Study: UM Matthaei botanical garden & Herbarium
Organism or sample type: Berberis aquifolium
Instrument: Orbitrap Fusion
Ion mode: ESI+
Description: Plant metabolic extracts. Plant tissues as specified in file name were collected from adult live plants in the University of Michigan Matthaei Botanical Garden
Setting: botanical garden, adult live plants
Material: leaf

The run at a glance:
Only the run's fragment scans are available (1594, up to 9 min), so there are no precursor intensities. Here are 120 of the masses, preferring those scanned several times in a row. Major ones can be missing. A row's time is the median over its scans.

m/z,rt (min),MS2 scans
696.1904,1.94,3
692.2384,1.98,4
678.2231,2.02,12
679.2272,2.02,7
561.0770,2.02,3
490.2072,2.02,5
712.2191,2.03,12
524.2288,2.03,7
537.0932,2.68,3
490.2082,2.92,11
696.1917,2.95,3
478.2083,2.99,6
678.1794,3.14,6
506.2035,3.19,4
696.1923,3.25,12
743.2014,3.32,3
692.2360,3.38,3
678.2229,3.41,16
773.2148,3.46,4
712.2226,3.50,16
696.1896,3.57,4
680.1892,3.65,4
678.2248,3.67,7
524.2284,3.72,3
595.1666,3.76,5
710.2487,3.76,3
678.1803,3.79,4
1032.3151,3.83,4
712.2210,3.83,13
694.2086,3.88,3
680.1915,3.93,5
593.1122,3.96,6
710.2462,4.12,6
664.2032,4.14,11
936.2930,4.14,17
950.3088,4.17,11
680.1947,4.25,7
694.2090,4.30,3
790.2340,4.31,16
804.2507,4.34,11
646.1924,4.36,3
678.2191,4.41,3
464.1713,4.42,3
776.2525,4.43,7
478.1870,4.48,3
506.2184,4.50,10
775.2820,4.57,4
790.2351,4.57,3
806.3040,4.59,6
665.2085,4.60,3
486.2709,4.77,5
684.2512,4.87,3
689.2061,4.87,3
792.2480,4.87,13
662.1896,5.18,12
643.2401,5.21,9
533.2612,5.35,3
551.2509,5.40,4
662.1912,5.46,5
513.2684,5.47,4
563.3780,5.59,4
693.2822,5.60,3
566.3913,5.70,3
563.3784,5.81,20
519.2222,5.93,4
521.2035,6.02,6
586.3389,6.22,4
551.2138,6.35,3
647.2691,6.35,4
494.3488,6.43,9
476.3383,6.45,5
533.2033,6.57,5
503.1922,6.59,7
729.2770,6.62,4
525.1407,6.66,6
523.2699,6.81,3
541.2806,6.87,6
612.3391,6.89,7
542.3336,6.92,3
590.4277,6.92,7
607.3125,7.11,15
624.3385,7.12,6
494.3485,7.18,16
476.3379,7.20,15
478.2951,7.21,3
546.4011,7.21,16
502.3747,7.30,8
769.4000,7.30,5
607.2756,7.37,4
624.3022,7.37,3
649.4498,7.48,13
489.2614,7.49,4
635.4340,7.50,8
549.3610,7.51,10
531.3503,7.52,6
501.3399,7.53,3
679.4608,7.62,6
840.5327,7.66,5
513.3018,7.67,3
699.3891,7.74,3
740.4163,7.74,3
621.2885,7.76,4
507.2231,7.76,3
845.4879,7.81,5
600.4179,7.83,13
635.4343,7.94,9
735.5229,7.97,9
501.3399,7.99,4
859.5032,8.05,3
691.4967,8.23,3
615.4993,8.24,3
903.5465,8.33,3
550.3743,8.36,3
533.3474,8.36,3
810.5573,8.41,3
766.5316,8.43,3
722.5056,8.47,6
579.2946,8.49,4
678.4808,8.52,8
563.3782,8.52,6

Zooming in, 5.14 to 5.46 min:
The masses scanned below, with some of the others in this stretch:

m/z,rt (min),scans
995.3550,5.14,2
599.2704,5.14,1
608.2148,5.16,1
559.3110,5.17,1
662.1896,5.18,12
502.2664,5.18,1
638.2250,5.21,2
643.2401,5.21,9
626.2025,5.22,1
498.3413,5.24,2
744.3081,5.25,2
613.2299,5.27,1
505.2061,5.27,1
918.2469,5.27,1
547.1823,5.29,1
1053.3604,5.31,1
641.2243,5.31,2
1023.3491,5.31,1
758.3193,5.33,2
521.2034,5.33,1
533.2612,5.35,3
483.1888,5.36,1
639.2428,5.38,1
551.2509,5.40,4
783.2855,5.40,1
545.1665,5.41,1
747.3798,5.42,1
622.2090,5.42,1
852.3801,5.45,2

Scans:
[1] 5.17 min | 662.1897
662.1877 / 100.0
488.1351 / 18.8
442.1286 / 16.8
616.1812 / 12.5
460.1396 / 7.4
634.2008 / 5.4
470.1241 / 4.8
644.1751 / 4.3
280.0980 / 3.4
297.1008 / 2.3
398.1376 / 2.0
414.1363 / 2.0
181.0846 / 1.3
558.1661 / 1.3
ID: Candidate ion formulas, none certain: C34H32NO13+ 0.51. If C34H32NO13+: fragments: 644.1751 C34H30NO12+, 616.1812 C33H30NO11+, 488.1351 C27H22NO8+, 470.1241 C27H20NO7+, 460.1396 C26H22NO7+, 442.1286 C26H20NO6+, 414.1363 C25H20NO5+, 398.1376 C25H20NO4+, 280.0980 C17H14NO3+.

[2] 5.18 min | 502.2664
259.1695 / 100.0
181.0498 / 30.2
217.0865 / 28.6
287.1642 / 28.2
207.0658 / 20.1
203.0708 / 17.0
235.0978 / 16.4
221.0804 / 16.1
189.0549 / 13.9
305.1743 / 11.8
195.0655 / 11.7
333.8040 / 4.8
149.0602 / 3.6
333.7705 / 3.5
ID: Likely formula C24H36O10 ([M+NH4]+, ion C24H40NO10+). This scan alone may not settle the call. (p = 0.81).
Peaks:
  305.1743 = C18H25O4+
  259.1695 = C17H23O2+
  235.0978 = C13H15O4+
  221.0804 = C12H13O4+
  217.0865 = C13H13O3+
  207.0658 = C11H11O4+
  203.0708 = C12H11O3+
  195.0655 = C10H11O4+
  189.0549 = C11H9O3+
  181.0498 = C9H9O4+

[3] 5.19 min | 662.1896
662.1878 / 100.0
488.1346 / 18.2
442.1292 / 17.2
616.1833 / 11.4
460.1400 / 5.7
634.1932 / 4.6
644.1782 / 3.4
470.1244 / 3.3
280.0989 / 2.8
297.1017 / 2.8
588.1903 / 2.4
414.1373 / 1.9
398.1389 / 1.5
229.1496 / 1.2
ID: Losses from the precursor: H2O to 644.1782, CH2O2 to 616.1833, C2H2O3 to 588.1903. Candidate ion formulas, none certain: C29H35F3NO11S+ 0.65; C31H36NO13S+ 0.27. If C29H35F3NO11S+: fragments: 644.1782 C29H33F3NO10S+, 634.1932 C28H35F3NO10S+, 616.1833 C28H33F3NO9S+, 297.1017 C11H21O7S+.

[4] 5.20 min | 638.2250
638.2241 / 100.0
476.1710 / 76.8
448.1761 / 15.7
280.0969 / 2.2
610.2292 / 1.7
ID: Losses from the precursor: C6H10O5 to 476.1710. Candidate ion formulas, none certain: C33H36NO12+ 0.16.

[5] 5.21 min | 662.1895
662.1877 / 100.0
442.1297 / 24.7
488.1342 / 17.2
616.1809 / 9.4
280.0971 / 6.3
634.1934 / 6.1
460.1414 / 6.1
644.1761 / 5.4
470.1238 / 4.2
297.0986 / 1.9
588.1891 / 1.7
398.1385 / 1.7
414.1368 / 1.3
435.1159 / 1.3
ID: Losses from the precursor: CO to 634.1934. Candidate ion formulas, none certain: C34H32NO13+ 0.48.

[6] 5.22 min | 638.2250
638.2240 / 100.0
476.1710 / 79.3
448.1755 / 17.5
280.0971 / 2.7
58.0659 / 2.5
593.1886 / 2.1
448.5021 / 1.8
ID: Losses from the precursor: C6H10O5 to 476.1710. Candidate ion formulas, none certain: C33H36NO12+ 0.13.

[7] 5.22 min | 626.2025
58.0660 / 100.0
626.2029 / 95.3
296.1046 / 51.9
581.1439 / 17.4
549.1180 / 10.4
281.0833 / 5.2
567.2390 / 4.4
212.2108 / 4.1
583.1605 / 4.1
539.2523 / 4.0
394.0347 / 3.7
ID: Tentative composition C26H37NNaO15+. This ion alone may not settle the call. (p = 0.54).
Peaks:
  626.2029 = precursor
  58.0660 = C3H8N+

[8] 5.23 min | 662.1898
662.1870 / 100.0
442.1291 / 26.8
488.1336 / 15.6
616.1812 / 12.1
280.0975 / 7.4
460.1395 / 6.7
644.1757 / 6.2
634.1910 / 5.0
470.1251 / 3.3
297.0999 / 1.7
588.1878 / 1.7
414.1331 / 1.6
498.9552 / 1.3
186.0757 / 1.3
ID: Candidate ion formulas, none certain: C34H32NO13+ 0.47.

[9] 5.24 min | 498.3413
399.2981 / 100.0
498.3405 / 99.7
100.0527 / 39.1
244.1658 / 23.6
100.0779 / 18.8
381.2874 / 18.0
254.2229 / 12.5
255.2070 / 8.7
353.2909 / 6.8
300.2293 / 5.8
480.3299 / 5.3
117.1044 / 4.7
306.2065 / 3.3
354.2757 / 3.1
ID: Unknown.

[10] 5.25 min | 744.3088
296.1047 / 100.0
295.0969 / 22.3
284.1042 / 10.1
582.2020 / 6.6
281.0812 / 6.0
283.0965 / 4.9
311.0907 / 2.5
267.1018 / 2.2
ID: Likely formula C34H46O17 ([M+NH4]+, ion C34H50NO17+). This scan alone may not settle the call. (p = 0.83).
Peaks:
  582.2020 = C23H36NO16+
  296.1047 = C18H16O4+•
  295.0969 = C18H15O4+
  284.1042 = C17H16O4+•
  283.0965 = C17H15O4+
  281.0812 = C17H13O4+

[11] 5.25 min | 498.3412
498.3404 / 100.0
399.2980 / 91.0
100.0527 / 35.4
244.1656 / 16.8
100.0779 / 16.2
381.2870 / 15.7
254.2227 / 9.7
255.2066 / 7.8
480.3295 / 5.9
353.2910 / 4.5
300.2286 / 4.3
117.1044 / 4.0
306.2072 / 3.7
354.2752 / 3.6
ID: No confident match or formula.

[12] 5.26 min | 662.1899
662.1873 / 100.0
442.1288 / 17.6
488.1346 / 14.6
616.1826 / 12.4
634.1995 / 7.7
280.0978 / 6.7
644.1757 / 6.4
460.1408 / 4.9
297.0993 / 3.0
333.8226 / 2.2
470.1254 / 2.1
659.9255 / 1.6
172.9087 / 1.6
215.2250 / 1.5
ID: Candidate ion formulas, none certain: C34H32NO13+ 0.46.

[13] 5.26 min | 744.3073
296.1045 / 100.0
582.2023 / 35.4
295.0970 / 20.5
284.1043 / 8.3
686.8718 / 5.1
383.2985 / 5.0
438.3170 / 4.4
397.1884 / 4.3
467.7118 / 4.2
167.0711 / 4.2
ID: The ion is C34H50NO17+. This scan alone may not settle the call. (p = 0.91).
Peaks:
  582.2023 = C23H36NO16+
  296.1045 = C18H16O4+•
  295.0970 = C18H15O4+
  167.0711 = C9H11O3+

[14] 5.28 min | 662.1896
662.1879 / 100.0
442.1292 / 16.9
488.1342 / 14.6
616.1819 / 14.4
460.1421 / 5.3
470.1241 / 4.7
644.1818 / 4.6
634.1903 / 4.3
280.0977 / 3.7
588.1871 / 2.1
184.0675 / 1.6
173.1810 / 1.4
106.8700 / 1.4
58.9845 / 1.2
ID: Losses from the precursor: H2O to 644.1818. Candidate ion formulas, none certain: C34H32NO13+ 0.59. If C34H32NO13+: assigned ions: 634.1903 C33H32NO12+, 616.1819 C33H30NO11+, 588.1871 C32H30NO10+, 488.1342 C27H22NO8+, 470.1241 C27H20NO7+, 460.1421 C26H22NO7+, 442.1292 C26H20NO6+, 280.0977 C17H14NO3+.

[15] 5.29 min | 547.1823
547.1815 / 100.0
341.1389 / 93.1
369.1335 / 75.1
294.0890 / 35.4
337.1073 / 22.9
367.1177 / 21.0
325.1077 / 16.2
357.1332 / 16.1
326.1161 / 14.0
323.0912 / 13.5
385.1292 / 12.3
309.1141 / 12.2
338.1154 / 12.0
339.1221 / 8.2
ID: Tentative composition C27H31O12+. (p = 0.78).
Peaks:
  547.1815 = precursor
  385.1292 = C21H21O7+
  369.1335 = C21H21O6+
  367.1177 = C21H19O6+
  357.1332 = C20H21O6+
  341.1389 = C20H21O5+
  339.1221 = C20H19O5+
  338.1154 = C20H18O5+•
  337.1073 = C20H17O5+
  326.1161 = C19H18O5+•
  325.1077 = C19H17O5+
  323.0912 = C19H15O5+
  309.1141 = C19H17O4+
  294.0890 = C18H14O4+•

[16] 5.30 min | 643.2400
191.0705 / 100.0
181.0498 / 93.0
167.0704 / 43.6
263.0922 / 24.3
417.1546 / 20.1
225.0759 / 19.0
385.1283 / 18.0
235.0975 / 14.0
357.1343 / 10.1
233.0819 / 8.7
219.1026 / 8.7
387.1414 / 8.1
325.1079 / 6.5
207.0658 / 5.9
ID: Neutral formula C33H38O13 ([M+H]+); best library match HDPP-syringaresinol, SMILES COc1cc(C(=O)C(CO)Oc2c(OC)cc(C3OCC4C(c5cc(OC)c(O)c(OC)c5)OCC34)cc2OC)cc(OC)c1O.
Peaks:
  417.1546 = C22H25O8+
  385.1283 = C21H21O7+
  357.1343 = C20H21O6+
  325.1079 = C19H17O5+
  263.0922 = C14H15O5+
  235.0975 = C13H15O4+
  233.0819 = C13H13O4+
  225.0759 = C11H13O5+
  219.1026 = C13H15O3+
  207.0658 = C11H11O4+
  191.0705 = C11H11O3+
  181.0498 = C9H9O4+
  167.0704 = C9H11O3+

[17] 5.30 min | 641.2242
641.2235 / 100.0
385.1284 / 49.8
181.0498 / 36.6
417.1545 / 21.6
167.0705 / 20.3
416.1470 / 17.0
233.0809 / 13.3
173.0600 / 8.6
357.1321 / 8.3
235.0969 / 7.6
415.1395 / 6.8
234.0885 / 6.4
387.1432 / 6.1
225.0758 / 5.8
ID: Tentative composition C33H37O13+. (p = 0.53).
Peaks:
  641.2235 = precursor
  417.1545 = C22H25O8+
  416.1470 = C22H24O8+•
  415.1395 = C22H23O8+
  387.1432 = C21H23O7+
  385.1284 = C21H21O7+
  357.1321 = C20H21O6+
  235.0969 = C13H15O4+
  234.0885 = C13H14O4+•
  233.0809 = C13H13O4+
  225.0758 = C11H13O5+
  181.0498 = C9H9O4+
  173.0600 = C11H9O2+
  167.0705 = C9H11O3+

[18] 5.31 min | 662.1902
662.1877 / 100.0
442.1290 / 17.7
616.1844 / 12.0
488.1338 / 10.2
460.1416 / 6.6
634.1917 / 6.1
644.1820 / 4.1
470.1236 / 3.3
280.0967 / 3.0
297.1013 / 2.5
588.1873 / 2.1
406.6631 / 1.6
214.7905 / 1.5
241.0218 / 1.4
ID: Losses from the precursor: H2O to 644.1820, CH2O2 to 616.1844. Candidate ion formulas, none certain: C34H33ClN3O9+ 0.13.

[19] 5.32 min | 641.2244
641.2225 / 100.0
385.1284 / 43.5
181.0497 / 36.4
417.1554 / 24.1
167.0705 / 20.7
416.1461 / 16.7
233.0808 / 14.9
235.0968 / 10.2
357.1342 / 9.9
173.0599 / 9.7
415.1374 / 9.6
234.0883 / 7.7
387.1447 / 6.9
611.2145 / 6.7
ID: Tentative composition C33H37O13+. (p = 0.53).
Peaks:
  641.2225 = precursor
  611.2145 = C32H35O12+
  417.1554 = C22H25O8+
  416.1461 = C22H24O8+•
  415.1374 = C22H23O8+
  387.1447 = C21H23O7+
  385.1284 = C21H21O7+
  357.1342 = C20H21O6+
  235.0968 = C13H15O4+
  234.0883 = C13H14O4+•
  233.0808 = C13H13O4+
  181.0497 = C9H9O4+
  173.0599 = C11H9O2+
  167.0705 = C9H11O3+

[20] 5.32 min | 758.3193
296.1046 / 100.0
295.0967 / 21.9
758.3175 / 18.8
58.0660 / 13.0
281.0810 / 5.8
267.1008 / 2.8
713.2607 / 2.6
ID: Tentative composition C35H52NO17+. This scan alone may not settle the call. (p = 0.62).
Peaks:
  758.3175 = precursor
  296.1046 = C18H16O4+•
  295.0967 = C18H15O4+
  281.0810 = C17H13O4+

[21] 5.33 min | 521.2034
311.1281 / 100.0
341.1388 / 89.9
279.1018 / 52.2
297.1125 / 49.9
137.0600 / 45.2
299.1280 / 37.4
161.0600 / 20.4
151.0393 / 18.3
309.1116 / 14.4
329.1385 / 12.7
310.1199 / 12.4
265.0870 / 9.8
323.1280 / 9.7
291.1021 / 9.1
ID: The ion is C26H33O11+. (p = 1.00).
Possible structures for C26H32O11 [M+H]+ (probability):
  0.11 Dehydrodiconiferyl alcohol 4-O-beta-D-glucopyranoside, COc1cc(C2Oc3c(OC)cc(C=CCO)cc3C2CO)ccc1OC1OC(CO)C(O)C(O)C1O
  0.89 other
Peaks:
  341.1388 = C20H21O5+
  329.1385 = C19H21O5+
  323.1280 = C20H19O4+
  311.1281 = C19H19O4+
  310.1199 = C19H18O4+•
  309.1116 = C19H17O4+
  299.1280 = C18H19O4+
  297.1125 = C18H17O4+
  279.1018 = C18H15O3+
  265.0870 = C17H13O3+
  161.0600 = C10H9O2+
  151.0393 = C8H7O3+
  137.0600 = C8H9O2+

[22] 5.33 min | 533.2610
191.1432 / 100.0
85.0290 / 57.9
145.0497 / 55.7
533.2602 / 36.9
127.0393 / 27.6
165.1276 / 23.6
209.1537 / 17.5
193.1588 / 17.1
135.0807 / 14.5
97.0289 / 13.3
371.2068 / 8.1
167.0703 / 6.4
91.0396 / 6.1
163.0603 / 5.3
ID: The ion is C25H41O12+. (p = 0.98).
Peaks:
  533.2602 = precursor
  371.2068 = C19H31O7+
  209.1537 = C13H21O2+
  193.1588 = C13H21O+
  191.1432 = C13H19O+
  167.0703 = C9H11O3+
  165.1276 = C11H17O+
  163.0603 = C6H11O5+
  145.0497 = C6H9O4+
  135.0807 = C9H11O+
  127.0393 = C6H7O3+
  97.0289 = C5H5O2+
  91.0396 = C3H7O3+
  85.0290 = C4H5O2+

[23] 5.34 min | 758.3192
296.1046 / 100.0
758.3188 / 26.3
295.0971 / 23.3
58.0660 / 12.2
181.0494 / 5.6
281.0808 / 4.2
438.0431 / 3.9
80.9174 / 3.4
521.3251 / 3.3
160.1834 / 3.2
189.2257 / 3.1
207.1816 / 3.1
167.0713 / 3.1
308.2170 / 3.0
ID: Tentative composition C35H52NO17+. This scan alone may not settle the call. (p = 0.60).
Peaks:
  758.3188 = precursor
  296.1046 = C18H16O4+•
  295.0971 = C18H15O4+
  281.0808 = C17H13O4+
  181.0494 = C9H9O4+

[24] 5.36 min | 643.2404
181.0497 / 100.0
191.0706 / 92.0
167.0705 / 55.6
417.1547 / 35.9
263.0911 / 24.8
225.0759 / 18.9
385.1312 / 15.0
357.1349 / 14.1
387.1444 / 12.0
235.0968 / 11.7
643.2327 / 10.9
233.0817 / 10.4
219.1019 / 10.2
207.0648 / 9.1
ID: C33H38O13, [M+H]+: HDPP-syringaresinol or an isomer (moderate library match). COc1cc(C(=O)C(CO)Oc2c(OC)cc(C3OCC4C(c5cc(OC)c(O)c(OC)c5)OCC34)cc2OC)cc(OC)c1O.
Peaks:
  643.2327 = precursor
  417.1547 = C22H25O8+
  357.1349 = C20H21O6+
  263.0911 = C14H15O5+
  235.0968 = C13H15O4+
  233.0817 = C13H13O4+
  225.0759 = C11H13O5+
  219.1019 = C13H15O3+
  207.0648 = C11H11O4+
  191.0706 = C11H11O3+
  181.0497 = C9H9O4+
  167.0705 = C9H11O3+

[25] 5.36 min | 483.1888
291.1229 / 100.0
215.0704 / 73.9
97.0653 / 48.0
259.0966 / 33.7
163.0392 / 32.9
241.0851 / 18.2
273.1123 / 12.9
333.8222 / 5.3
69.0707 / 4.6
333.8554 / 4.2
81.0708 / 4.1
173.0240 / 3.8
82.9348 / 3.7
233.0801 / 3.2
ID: Likely formula C23H30O11 ([M+H]+, ion C23H31O11+). (p = 0.71).
Peaks:
  291.1229 = C16H19O5+
  273.1123 = C16H17O4+
  259.0966 = C15H15O4+
  241.0851 = C15H13O3+
  215.0704 = C13H11O3+
  163.0392 = C9H7O3+
  97.0653 = C6H9O+
  81.0708 = C6H9+
  69.0707 = C5H9+

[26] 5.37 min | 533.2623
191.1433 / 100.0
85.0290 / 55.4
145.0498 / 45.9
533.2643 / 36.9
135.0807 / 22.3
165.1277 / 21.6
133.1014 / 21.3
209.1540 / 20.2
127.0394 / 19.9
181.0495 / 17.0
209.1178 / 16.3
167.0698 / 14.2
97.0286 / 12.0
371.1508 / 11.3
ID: The ion is C25H41O12+. This scan alone may not settle the call. (p = 0.95).
Peaks:
  533.2643 = precursor
  209.1540 = C13H21O2+
  209.1178 = C12H17O3+
  191.1433 = C13H19O+
  181.0495 = C9H9O4+
  167.0698 = C9H11O3+
  165.1277 = C11H17O+
  145.0498 = C6H9O4+
  135.0807 = C9H11O+
  133.1014 = C10H13+
  127.0394 = C6H7O3+
  97.0286 = C5H5O2+
  85.0290 = C4H5O2+

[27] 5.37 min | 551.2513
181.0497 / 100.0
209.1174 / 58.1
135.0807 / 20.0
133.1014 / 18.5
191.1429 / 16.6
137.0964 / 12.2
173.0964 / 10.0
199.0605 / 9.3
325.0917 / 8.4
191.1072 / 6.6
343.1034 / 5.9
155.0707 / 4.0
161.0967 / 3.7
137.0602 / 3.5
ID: Likely formula C28H38O11 ([M+H]+, ion C28H39O11+). (p = 0.91). Class: Tannins.
Possible structures for C28H38O11 [M+H]+ (probability):
  0.22 COc1cc(C(=O)OCC2OC(OC(C)C=CC3C(C)=CC(=O)CC3(C)C)C(O)C(O)C2O)cc(OC)c1O (in silico)
  0.78 other
Peaks:
  343.1034 = C15H19O9+
  325.0917 = C15H17O8+
  209.1174 = C12H17O3+
  199.0605 = C9H11O5+
  191.1429 = C13H19O+
  191.1072 = C12H15O2+
  181.0497 = C9H9O4+
  173.0964 = C12H13O+
  137.0964 = C9H13O+
  135.0807 = C9H11O+
  133.1014 = C10H13+

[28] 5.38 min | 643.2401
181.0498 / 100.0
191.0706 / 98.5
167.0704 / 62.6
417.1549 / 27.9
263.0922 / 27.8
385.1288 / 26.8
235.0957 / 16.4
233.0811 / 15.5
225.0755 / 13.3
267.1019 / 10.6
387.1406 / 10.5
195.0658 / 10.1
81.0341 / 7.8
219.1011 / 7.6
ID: [M+H]+ of C33H38O13. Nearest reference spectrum HDPP-syringaresinol, COc1cc(C(=O)C(CO)Oc2c(OC)cc(C3OCC4C(c5cc(OC)c(O)c(OC)c5)OCC34)cc2OC)cc(OC)c1O; the fit is partial, so an isomer is as likely.
Peaks:
  417.1549 = C22H25O8+
  385.1288 = C21H21O7+
  267.1019 = C17H15O3+
  263.0922 = C14H15O5+
  235.0957 = C13H15O4+
  233.0811 = C13H13O4+
  225.0755 = C11H13O5+
  219.1011 = C13H15O3+
  195.0658 = C10H11O4+
  191.0706 = C11H11O3+
  181.0498 = C9H9O4+
  167.0704 = C9H11O3+

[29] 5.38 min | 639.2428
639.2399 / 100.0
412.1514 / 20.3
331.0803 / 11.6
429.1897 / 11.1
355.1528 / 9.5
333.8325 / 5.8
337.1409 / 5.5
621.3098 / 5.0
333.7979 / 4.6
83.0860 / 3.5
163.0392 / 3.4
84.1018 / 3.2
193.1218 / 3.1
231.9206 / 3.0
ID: Fragments with one fitting formula: 83.0860 C6H11+. Candidate ion formulas, none certain: C34H39O12+ 0.48.

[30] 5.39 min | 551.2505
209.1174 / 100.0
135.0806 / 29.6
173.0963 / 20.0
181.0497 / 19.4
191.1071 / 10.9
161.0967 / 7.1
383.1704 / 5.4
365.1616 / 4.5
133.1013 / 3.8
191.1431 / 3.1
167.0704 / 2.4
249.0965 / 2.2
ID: Likely formula C28H38O11 ([M+H]+, ion C28H39O11+). (p = 0.90). Class: Tannins. This scan alone may not settle the call.
Possible structures for C28H38O11 [M+H]+ (probability):
  0.20 COc1cc(C(=O)OCC2OC(OC(C)C=CC3C(C)=CC(=O)CC3(C)C)C(O)C(O)C2O)cc(OC)c1O (in silico)
  0.80 other
Peaks:
  383.1704 = C19H27O8+
  365.1616 = C19H25O7+
  209.1174 = C12H17O3+
  191.1071 = C12H15O2+
  181.0497 = C9H9O4+
  173.0963 = C12H13O+
  161.0967 = C11H13O+
  135.0806 = C9H11O+

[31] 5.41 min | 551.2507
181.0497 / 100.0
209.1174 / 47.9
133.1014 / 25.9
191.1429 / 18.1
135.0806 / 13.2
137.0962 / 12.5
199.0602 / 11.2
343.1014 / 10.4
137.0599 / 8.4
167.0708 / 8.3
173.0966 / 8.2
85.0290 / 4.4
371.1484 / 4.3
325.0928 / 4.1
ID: Likely formula C28H38O11 ([M+H]+, ion C28H39O11+). (p = 0.91). Class: Tannins.
Possible structures for C28H38O11 [M+H]+ (probability):
  0.22 COc1cc(C(=O)OCC2OC(OC(C)C=CC3C(C)=CC(=O)CC3(C)C)C(O)C(O)C2O)cc(OC)c1O (in silico)
  0.78 other
Peaks:
  371.1484 = C21H23O6+
  343.1014 = C15H19O9+
  325.0928 = C15H17O8+
  209.1174 = C12H17O3+
  199.0602 = C9H11O5+
  191.1429 = C13H19O+
  181.0497 = C9H9O4+
  173.0966 = C12H13O+
  167.0708 = C9H11O3+
  137.0962 = C9H13O+
  137.0599 = C8H9O2+
  135.0806 = C9H11O+
  133.1014 = C10H13+
  85.0290 = C4H5O2+

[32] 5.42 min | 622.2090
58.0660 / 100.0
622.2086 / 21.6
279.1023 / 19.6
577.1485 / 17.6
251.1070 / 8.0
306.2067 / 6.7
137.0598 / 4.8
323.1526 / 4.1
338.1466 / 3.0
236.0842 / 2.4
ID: Fragments with one fitting formula: 58.0660 C3H8N+. Candidate ion formulas, none certain: C36H32NO9+ 0.13.

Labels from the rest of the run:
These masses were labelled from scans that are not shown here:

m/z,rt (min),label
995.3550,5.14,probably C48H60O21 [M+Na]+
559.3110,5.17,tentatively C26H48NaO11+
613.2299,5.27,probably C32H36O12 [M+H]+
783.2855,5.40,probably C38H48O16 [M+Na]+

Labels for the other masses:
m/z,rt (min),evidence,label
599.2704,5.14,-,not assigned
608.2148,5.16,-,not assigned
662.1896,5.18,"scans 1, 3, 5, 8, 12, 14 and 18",not assigned
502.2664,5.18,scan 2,probably C24H36O10 [M+NH4]+
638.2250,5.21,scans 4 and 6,not assigned
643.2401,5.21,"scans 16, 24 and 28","putatively HDPP-syringaresinol, C33H38O13 [M+H]+"
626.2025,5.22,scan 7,tentatively C26H37NNaO15+
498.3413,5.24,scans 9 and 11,not assigned
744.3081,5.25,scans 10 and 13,probably C34H46O17 [M+NH4]+
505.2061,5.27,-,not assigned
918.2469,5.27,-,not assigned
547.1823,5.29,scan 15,tentatively C27H31O12+
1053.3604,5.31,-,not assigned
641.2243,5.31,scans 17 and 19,tentatively C33H37O13+
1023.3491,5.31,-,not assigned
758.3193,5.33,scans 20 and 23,tentatively C35H52NO17+
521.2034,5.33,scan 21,C26H33O11+
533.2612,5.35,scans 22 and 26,C25H41O12+
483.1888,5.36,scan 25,probably C23H30O11 [M+H]+
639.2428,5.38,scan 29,not assigned
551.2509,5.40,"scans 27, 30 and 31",probably C28H38O11 [M+H]+
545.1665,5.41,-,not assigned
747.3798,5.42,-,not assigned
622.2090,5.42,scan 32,not assigned
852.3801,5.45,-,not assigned